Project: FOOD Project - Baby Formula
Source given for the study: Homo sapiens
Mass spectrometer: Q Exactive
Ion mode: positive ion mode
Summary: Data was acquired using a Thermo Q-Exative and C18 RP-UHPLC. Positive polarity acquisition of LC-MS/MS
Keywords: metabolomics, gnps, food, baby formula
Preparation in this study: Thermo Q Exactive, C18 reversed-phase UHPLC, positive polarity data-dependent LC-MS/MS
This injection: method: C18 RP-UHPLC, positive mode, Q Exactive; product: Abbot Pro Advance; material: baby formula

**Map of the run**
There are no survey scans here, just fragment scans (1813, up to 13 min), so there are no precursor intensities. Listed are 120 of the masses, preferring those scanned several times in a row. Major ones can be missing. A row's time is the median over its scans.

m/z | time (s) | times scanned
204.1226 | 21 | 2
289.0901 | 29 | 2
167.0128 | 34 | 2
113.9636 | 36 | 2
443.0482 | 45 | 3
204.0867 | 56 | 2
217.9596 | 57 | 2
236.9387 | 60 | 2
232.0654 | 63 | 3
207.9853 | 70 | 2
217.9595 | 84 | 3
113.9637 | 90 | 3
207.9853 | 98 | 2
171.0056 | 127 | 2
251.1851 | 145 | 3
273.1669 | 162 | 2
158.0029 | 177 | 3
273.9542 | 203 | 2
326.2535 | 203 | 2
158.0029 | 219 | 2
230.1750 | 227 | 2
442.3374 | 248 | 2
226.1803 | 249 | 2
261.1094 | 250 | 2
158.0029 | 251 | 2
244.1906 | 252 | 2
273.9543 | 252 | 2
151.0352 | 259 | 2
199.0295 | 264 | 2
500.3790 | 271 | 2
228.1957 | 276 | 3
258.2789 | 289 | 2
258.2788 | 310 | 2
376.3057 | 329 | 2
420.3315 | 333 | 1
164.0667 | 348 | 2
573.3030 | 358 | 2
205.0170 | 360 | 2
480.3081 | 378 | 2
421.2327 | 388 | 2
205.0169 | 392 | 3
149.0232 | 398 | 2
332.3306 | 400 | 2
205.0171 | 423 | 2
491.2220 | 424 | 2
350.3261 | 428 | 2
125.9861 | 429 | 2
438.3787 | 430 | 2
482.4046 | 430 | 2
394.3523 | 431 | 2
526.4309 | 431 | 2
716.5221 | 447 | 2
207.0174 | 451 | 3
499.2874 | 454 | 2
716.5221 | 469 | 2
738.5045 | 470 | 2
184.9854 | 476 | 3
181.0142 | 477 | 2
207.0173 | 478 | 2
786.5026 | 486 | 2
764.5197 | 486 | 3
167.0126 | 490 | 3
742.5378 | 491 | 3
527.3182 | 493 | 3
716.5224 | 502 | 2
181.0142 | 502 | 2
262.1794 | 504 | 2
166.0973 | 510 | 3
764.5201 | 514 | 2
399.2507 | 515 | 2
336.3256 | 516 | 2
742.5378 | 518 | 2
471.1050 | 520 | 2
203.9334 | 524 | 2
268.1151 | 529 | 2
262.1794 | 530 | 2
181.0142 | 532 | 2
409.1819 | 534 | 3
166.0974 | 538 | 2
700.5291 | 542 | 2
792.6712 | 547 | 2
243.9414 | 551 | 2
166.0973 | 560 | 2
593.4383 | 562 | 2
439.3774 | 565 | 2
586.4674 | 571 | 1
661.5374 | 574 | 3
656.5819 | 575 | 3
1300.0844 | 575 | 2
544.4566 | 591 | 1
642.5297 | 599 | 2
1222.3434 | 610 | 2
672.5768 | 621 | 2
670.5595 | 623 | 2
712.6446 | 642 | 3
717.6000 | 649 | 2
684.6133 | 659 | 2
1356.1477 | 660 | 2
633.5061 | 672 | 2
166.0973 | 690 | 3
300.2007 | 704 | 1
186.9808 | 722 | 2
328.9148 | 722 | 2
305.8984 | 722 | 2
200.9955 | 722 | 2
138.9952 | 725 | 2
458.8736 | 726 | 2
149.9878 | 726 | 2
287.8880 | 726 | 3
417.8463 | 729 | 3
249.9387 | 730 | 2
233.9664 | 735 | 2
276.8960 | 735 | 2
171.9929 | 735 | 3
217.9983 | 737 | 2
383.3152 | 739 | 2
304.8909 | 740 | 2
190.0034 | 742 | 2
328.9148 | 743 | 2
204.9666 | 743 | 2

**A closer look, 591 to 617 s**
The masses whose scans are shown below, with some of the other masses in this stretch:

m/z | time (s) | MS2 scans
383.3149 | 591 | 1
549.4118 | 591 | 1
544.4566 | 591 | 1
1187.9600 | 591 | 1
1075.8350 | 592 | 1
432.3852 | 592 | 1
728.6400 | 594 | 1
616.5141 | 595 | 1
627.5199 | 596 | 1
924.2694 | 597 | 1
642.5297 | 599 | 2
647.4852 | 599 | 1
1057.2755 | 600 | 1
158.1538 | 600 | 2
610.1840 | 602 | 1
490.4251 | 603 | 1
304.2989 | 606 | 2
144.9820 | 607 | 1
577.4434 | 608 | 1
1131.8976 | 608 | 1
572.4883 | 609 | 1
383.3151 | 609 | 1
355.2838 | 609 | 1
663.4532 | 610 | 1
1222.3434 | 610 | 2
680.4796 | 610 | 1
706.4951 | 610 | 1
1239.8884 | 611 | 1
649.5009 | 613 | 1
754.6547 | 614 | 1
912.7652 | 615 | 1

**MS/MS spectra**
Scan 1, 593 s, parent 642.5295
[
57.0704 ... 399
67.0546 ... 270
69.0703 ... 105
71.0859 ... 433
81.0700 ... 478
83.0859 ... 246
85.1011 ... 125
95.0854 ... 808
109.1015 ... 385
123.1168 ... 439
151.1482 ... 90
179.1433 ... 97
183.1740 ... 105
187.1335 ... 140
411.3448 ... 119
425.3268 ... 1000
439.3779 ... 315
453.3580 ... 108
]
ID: Best ion formula, uncertain: C37H72NO7+.
Fragment ions: 453.3580 C27H49O5+ | 439.3779 C27H51O4+ | 425.3268 C25H45O5+ | 411.3448 C25H47O4+ | 187.1335 C10H19O3+ | 183.1740 C12H23O+ | 179.1433 C12H19O+ | 151.1482 C11H19+ | 123.1168 C9H15+ | 109.1015 C8H13+ | 95.0854 C7H11+ | 85.1011 C6H13+ | 83.0859 C6H11+ | 81.0700 C6H9+ | 71.0859 C5H11+ | 69.0703 C5H9+ | 67.0546 C5H7+ | 57.0704 C4H9+

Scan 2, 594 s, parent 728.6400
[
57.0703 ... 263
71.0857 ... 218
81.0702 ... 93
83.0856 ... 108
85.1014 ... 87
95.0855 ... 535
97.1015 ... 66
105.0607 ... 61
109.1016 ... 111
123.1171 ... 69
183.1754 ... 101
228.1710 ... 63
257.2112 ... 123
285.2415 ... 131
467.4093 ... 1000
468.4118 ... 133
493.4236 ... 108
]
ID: Best ion formula, uncertain: C43H86NO7+. (p = 0.74).
Fragment ions: 467.4093 C29H55O4+ | 285.2415 C17H33O3+ | 257.2112 C15H29O3+ | 123.1171 C9H15+ | 109.1016 C8H13+ | 97.1015 C7H13+ | 95.0855 C7H11+ | 85.1014 C6H13+ | 83.0856 C6H11+ | 81.0702 C6H9+ | 71.0857 C5H11+ | 57.0703 C4H9+

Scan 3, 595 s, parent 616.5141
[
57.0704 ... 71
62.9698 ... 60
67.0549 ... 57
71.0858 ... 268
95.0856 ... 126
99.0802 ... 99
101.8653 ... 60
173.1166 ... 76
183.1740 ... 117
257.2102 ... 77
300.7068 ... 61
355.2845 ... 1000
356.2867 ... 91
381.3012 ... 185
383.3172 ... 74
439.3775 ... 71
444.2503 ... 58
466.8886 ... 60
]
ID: Best ion formula, uncertain: C35H70NO7+.
Fragment ions: 439.3775 C27H51O4+ | 383.3172 C23H43O4+ | 355.2845 C21H39O4+ | 257.2102 C15H29O3+ | 183.1740 C12H23O+ | 173.1166 C9H17O3+ | 99.0802 C6H11O+ | 95.0856 C7H11+ | 71.0858 C5H11+ | 67.0549 C5H7+ | 57.0704 C4H9+

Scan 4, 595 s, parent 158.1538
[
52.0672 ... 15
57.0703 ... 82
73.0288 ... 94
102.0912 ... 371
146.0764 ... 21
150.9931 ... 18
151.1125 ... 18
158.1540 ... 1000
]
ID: Ion C9H20NO+, likely [M+H]+ of C9H19NO; structure open. (p = 0.94).
Ranked candidates for C9H19NO [M+H]+: N,N-dibutylformamide, CCCCN(C=O)CCCC: 34% | N-tert-butyl-2,2-dimethylpropanamide, CC(C)(C)NC(=O)C(C)(C)C: 6% | something else: 60%
Fragment ions: 158.1540 precursor | 102.0912 C5H12NO+ | 57.0703 C4H9+

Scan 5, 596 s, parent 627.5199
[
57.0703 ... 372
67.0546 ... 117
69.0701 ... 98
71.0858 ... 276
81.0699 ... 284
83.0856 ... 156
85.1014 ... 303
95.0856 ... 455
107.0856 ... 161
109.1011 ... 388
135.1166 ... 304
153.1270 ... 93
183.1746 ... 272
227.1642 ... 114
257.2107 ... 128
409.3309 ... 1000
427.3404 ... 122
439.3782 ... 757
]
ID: Best ion formula, uncertain: C37H71O7+. (p = 0.51).
Fragment ions: 439.3782 C27H51O4+ | 427.3404 C25H47O5+ | 409.3309 C25H45O4+ | 257.2107 C15H29O3+ | 227.1642 C13H23O3+ | 183.1746 C12H23O+ | 153.1270 C10H17O+ | 135.1166 C10H15+ | 109.1011 C8H13+ | 107.0856 C8H11+ | 95.0856 C7H11+ | 85.1014 C6H13+ | 83.0856 C6H11+ | 81.0699 C6H9+ | 71.0858 C5H11+ | 69.0701 C5H9+ | 67.0546 C5H7+ | 57.0703 C4H9+

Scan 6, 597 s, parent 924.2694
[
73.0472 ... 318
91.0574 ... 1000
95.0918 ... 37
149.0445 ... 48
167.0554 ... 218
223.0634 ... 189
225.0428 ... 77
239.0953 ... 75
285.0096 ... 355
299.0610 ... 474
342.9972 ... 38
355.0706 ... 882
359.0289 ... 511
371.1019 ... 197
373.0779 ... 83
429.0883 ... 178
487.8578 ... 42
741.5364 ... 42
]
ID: Reads as siloxane background ion. (p = 0.95)

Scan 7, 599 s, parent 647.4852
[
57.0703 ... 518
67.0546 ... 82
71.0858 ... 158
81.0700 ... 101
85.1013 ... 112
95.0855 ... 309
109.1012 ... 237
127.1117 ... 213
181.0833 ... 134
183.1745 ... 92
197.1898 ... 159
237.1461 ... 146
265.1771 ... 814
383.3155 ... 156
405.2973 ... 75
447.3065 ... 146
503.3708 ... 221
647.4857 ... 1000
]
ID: By mass alone: 127.1117 C8H15O+, 109.1012 C8H13+, 95.0855 C7H11+, 85.1013 C6H13+, 81.0700 C6H9+, 71.0858 C5H11+, 67.0546 C5H7+, 57.0703 C4H9+. Formula candidates: C37H68NaO7+ 0.17.

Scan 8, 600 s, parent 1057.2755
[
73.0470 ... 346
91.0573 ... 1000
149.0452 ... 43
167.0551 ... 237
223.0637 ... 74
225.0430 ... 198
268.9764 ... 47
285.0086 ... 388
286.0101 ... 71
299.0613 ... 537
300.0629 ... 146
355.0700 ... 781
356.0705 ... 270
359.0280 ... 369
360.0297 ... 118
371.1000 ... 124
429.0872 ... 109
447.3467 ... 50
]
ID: Reads as siloxane background ion. (p = 0.95)

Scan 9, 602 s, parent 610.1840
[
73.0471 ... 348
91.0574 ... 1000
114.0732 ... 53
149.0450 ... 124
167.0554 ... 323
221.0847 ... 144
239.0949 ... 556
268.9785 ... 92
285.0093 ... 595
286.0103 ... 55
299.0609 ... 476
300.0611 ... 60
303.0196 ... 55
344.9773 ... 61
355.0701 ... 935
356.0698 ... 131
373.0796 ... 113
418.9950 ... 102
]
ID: Reads as siloxane background ion. (p = 0.95)

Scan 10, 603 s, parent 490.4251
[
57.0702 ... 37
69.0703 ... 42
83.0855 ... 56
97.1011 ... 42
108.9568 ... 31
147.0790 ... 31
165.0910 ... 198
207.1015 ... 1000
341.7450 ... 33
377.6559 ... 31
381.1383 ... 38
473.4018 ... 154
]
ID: Formula C31H52O3, ion [M+NH4]+. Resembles alpha-TOCHOPHERYL ACETATE (CC(=O)Oc1c(C)c(C)c2c(c1C)CCC(C)(CCCC(C)CCCC(C)CCCC(C)C)O2) but not peak for peak; possibly an isomer. Branching and double-bond position are not determined by this spectrum.
Fragment ions: 207.1015 C12H15O3+ | 165.0910 C10H13O2+ | 97.1011 C7H13+ | 83.0855 C6H11+ | 69.0703 C5H9+ | 57.0702 C4H9+

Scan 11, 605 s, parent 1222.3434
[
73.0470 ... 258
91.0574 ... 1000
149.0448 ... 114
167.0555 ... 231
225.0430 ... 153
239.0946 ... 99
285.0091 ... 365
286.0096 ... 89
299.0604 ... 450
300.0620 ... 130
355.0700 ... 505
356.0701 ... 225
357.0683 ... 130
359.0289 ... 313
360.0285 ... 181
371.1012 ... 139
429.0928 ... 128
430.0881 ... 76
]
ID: Reads as siloxane background ion. (p = 0.95)

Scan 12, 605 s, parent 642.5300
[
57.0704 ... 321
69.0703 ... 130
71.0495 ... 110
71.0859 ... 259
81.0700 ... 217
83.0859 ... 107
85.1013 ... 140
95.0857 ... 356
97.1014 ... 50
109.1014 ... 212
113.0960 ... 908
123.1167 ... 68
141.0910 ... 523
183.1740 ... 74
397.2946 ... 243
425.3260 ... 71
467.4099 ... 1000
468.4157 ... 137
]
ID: Best ion formula, uncertain: C37H72NO7+.
Fragment ions: 467.4099 C29H55O4+ | 425.3260 C25H45O5+ | 397.2946 C23H41O5+ | 183.1740 C12H23O+ | 141.0910 C8H13O2+ | 123.1167 C9H15+ | 113.0960 C7H13O+ | 109.1014 C8H13+ | 97.1014 C7H13+ | 95.0857 C7H11+ | 85.1013 C6H13+ | 83.0859 C6H11+ | 81.0700 C6H9+ | 71.0859 C5H11+ | 71.0495 C4H7O+ | 69.0703 C5H9+ | 57.0704 C4H9+

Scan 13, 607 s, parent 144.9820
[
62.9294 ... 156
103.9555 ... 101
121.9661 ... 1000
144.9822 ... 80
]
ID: Reads as inorganic or metal-containing ion. (p = 0.80)

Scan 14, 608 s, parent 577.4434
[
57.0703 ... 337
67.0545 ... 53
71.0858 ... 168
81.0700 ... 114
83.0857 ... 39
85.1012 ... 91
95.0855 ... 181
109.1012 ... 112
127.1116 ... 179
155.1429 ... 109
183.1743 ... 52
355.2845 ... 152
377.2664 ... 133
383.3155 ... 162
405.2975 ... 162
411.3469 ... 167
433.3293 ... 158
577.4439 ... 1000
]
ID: Best ion formula, uncertain: C33H62NaO6+.
Fragment ions: 577.4439 precursor | 433.3293 C25H46NaO4+ | 411.3469 C25H47O4+ | 405.2975 C23H42NaO4+ | 383.3155 C23H43O4+ | 377.2664 C21H38NaO4+ | 355.2845 C21H39O4+ | 183.1743 C12H23O+ | 155.1429 C10H19O+ | 127.1116 C8H15O+ | 109.1012 C8H13+ | 95.0855 C7H11+ | 85.1012 C6H13+ | 83.0857 C6H11+ | 81.0700 C6H9+ | 71.0858 C5H11+ | 67.0545 C5H7+ | 57.0703 C4H9+

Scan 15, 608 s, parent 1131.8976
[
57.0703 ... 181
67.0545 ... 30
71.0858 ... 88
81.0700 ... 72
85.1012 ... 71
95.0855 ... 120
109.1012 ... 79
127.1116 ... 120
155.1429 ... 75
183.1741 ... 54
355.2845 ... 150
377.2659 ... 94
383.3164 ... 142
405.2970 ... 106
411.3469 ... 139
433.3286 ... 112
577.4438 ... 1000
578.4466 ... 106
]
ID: Composition C66H124NaO12+; not identified further. This ion alone may not settle the call. Some main peaks are unassigned, so the spectrum may be mixed.

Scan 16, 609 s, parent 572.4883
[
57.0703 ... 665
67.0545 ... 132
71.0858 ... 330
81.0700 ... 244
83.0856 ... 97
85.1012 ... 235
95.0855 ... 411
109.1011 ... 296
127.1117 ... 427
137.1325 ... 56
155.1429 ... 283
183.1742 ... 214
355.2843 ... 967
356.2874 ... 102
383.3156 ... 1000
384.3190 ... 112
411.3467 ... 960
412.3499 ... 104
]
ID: Lipid: TG 30:0 (C33H62O6, [M+NH4]+).
Fragment ions: 411.3467 C25H47O4+ | 383.3156 C23H43O4+ | 355.2843 C21H39O4+ | 183.1742 C12H23O+ | 155.1429 C10H19O+ | 137.1325 C10H17+ | 127.1117 C8H15O+ | 109.1011 C8H13+ | 95.0855 C7H11+ | 85.1012 C6H13+ | 83.0856 C6H11+ | 81.0700 C6H9+ | 71.0858 C5H11+ | 67.0545 C5H7+ | 57.0703 C4H9+

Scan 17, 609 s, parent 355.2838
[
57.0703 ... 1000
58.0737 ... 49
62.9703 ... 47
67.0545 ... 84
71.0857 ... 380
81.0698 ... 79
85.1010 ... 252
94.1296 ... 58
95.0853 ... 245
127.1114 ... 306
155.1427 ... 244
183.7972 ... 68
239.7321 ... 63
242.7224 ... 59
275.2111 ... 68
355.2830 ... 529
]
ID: Composition C21H39O4+; not identified further. (p = 1.00).
Fragment ions: 355.2830 precursor | 155.1427 C10H19O+ | 127.1114 C8H15O+ | 95.0853 C7H11+ | 85.1010 C6H13+ | 81.0698 C6H9+ | 71.0857 C5H11+ | 67.0545 C5H7+ | 57.0703 C4H9+

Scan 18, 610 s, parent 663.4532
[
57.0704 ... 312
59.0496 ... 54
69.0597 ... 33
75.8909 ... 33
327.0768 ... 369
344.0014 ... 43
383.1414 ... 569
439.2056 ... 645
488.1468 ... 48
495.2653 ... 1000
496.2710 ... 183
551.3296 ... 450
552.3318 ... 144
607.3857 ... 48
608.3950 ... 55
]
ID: Likely Tris(2,4-di-tert-butylphenyl)phosphate, CC(C)(C)c1ccc(OP(=O)(Oc2ccc(C(C)(C)C)cc2C(C)(C)C)Oc2ccc(C(C)(C)C)cc2C(C)(C)C)c(C(C)(C)C)c1 (C42H63O4P, [M+H]+). (p = 0.81). Likely class: Organic phosphoric acids and derivatives.
Ranked candidates for C42H63O4P [M+H]+: Tris(2,4-di-tert-butylphenyl)phosphate, CC(C)(C)c1ccc(OP(=O)(Oc2ccc(C(C)(C)C)cc2C(C)(C)C)Oc2ccc(C(C)(C)C)cc2C(C)(C)C)c(C(C)(C)C)c1: 81% | something else: 19%
Fragment ions: 551.3296 C34H48O4P+ | 495.2653 C30H40O4P+ | 383.1414 C22H24O4P+ | 327.0768 C18H16O4P+ | 59.0496 C3H7O+ | 57.0704 C4H9+ (*C(C)(C)C)

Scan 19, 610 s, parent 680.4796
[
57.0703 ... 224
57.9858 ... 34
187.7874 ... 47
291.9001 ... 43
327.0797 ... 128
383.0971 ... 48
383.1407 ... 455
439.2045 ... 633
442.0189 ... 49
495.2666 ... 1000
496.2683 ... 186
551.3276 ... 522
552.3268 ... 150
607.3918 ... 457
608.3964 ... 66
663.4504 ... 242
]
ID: Elutes with scan 18, and the two masses fit one molecule, C42H63O4P, as [M+H]+ there and [M+NH4]+ here. Likely Tris(2,4-di-tert-butylphenyl)phosphate, CC(C)(C)c1ccc(OP(=O)(Oc2ccc(C(C)(C)C)cc2C(C)(C)C)Oc2ccc(C(C)(C)C)cc2C(C)(C)C)c(C(C)(C)C)c1 (C42H63O4P, [M+NH4]+). (p = 0.85).
Ranked candidates for C42H63O4P [M+NH4]+: Tris(2,4-di-tert-butylphenyl)phosphate, CC(C)(C)c1ccc(OP(=O)(Oc2ccc(C(C)(C)C)cc2C(C)(C)C)Oc2ccc(C(C)(C)C)cc2C(C)(C)C)c(C(C)(C)C)c1: 85% | something else: 15%
Fragment ions: 663.4504 C42H64O4P+ | 607.3918 C38H56O4P+ | 551.3276 C34H48O4P+ | 495.2666 C30H40O4P+ | 439.2045 C26H32O4P+ | 383.1407 C22H24O4P+ | 57.0703 C4H9+ (*C(C)(C)C)

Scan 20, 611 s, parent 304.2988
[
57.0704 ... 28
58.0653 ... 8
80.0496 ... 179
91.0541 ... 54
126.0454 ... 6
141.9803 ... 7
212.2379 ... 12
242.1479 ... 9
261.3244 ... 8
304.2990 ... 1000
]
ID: Tentatively Benzododecinium, CCCCCCCCCCCC[N+](C)(C)Cc1ccccc1 or a related isomer (C21H38N, [M]+). (p = 0.69).
Ranked candidates for C21H38N [M]+: Benzododecinium, CCCCCCCCCCCC[N+](C)(C)Cc1ccccc1: 38% | Cetylpyridinium, CCCCCCCCCCCCCCCC[n+]1ccccc1: 6% | something else: 56%
Fragment ions: 304.2990 precursor | 212.2379 C14H30N+ | 91.0541 C7H7+ | 80.0496 C5H6N+ | 58.0653 C3H8N+ | 57.0704 C4H9+

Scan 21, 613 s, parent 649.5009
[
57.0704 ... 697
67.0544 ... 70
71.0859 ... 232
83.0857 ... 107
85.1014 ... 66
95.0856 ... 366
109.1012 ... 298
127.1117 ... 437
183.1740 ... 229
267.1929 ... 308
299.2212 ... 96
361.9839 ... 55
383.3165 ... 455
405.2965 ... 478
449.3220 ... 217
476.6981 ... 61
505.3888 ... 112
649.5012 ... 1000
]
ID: Best ion formula, uncertain: C37H70NaO7+. This ion alone may not settle the call. (p = 0.82).
Fragment ions: 649.5012 precursor | 505.3888 C29H54NaO5+ | 449.3220 C25H46NaO5+ | 405.2965 C23H42NaO4+ | 383.3165 C23H43O4+ | 299.2212 C17H31O4+ | 267.1929 C14H28NaO3+ | 183.1740 C12H23O+ | 127.1117 C8H15O+ | 109.1012 C8H13+ | 95.0856 C7H11+ | 85.1014 C6H13+ | 83.0857 C6H11+ | 71.0859 C5H11+ | 67.0544 C5H7+ | 57.0704 C4H9+

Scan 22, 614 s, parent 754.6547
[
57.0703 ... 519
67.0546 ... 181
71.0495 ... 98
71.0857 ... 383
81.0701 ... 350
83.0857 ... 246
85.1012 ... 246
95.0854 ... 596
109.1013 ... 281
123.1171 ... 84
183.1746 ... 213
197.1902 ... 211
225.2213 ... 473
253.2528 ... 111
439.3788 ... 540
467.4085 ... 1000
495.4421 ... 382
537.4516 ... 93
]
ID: Ion C45H88NO7+, likely [M+NH4]+ of C45H84O7; structure open. (p = 0.77).
Fragment ions: 537.4516 C33H61O5+ | 495.4421 C31H59O4+ | 467.4085 C29H55O4+ | 439.3788 C27H51O4+ | 253.2528 C17H33O+ | 225.2213 C15H29O+ | 197.1902 C13H25O+ | 183.1746 C12H23O+ | 123.1171 C9H15+ | 109.1013 C8H13+ | 95.0854 C7H11+ | 85.1012 C6H13+ | 83.0857 C6H11+ | 81.0701 C6H9+ | 71.0857 C5H11+ | 71.0495 C4H7O+ | 67.0546 C5H7+ | 57.0703 C4H9+

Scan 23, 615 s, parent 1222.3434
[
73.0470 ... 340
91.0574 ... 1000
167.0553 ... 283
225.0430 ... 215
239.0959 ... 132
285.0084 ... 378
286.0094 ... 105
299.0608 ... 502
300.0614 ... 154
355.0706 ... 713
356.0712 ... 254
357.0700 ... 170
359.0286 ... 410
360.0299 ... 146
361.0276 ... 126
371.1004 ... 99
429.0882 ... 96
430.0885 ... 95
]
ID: Reads as siloxane background ion. (p = 0.95)

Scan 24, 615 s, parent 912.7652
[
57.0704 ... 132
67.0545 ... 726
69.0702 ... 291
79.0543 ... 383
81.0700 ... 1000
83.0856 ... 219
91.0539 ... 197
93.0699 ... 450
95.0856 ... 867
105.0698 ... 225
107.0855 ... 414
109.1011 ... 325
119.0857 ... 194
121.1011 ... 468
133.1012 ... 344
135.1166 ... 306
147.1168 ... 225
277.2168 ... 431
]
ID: Best ion formula, uncertain: C57H102NO7+. This spectrum alone may not be enough to confirm it. (p = 0.51).
Fragment ions: 277.2168 C18H29O2+ | 147.1168 C11H15+ | 135.1166 C10H15+ | 133.1012 C10H13+ | 121.1011 C9H13+ | 119.0857 C9H11+ | 109.1011 C8H13+ | 107.0855 C8H11+ | 105.0698 C8H9+ | 95.0856 C7H11+ | 93.0699 C7H9+ | 91.0539 C7H7+ | 83.0856 C6H11+ | 81.0700 C6H9+ | 79.0543 C6H7+ | 69.0702 C5H9+ | 67.0545 C5H7+ | 57.0704 C4H9+

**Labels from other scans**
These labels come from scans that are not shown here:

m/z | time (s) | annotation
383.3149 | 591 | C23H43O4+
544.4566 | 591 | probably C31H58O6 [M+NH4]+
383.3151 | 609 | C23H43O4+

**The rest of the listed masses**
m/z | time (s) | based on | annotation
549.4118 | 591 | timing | probably [M+Na]+ of the molecule that gives 544.4566 (C31H58O6)
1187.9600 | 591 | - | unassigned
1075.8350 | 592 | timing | probably [2M+Na]+ of the molecule that gives 544.4566 (C31H58O6)
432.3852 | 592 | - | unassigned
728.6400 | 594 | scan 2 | tentatively C43H86NO7+
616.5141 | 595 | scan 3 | tentatively C35H70NO7+
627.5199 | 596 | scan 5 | tentatively C37H71O7+
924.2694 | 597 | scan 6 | probably a siloxane background ion
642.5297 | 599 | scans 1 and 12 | tentatively C37H72NO7+
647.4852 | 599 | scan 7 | unassigned
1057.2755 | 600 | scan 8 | probably a siloxane background ion
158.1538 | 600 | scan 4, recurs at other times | probably C9H19NO [M+H]+ (perhaps background, or a peak's tail)
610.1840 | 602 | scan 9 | probably a siloxane background ion
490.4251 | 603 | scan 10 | tentatively alpha-TOCHOPHERYL ACETATE or an isomer, C31H52O3 [M+NH4]+
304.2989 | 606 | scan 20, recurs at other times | tentatively Benzododecinium or an isomer, C21H38N [M]+, usually a lab contaminant (perhaps background, or a peak's tail)
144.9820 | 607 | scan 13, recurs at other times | probably an inorganic or metal-containing ion (perhaps background, or a peak's tail)
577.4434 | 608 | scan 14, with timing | probably [M+Na]+ of the molecule that gives 572.4883 (TG 30:0)
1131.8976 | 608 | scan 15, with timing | probably [2M+Na]+ of the molecule that gives 572.4883 (TG 30:0)
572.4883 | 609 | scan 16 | TG 30:0, C33H62O6 [M+NH4]+
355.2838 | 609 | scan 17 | C21H39O4+
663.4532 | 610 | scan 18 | likely Tris(2,4-di-tert-butylphenyl)phosphate, C42H63O4P [M+H]+, usually a lab contaminant
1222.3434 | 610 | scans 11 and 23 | probably a siloxane background ion
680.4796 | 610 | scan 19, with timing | probably [M+NH4]+ of the molecule that gives 663.4532 (likely Tris(2,4-di-tert-butylphenyl)phosphate), usually a lab contaminant
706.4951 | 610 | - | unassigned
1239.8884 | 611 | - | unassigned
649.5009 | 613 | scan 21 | tentatively C37H70NaO7+
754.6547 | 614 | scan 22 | probably C45H84O7 [M+NH4]+
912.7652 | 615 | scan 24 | tentatively C57H102NO7+

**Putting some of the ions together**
- At 591 s, 3 masses probably come from one molecule, C31H58O6: 544.4566 [M+NH4]+, 549.4118 [M+Na]+ and 1075.8350 [2M+Na]+.
- At 609 s, 3 masses probably come from one molecule, TG 30:0 (C33H62O6): 572.4883 [M+NH4]+, 577.4434 [M+Na]+ and 1131.8976 [2M+Na]+.
- At 610 s, 2 masses probably come from one molecule, likely Tris(2,4-di-tert-butylphenyl)phosphate (C42H63O4P), usually a lab contaminant: 663.4532 [M+H]+ and 680.4796 [M+NH4]+.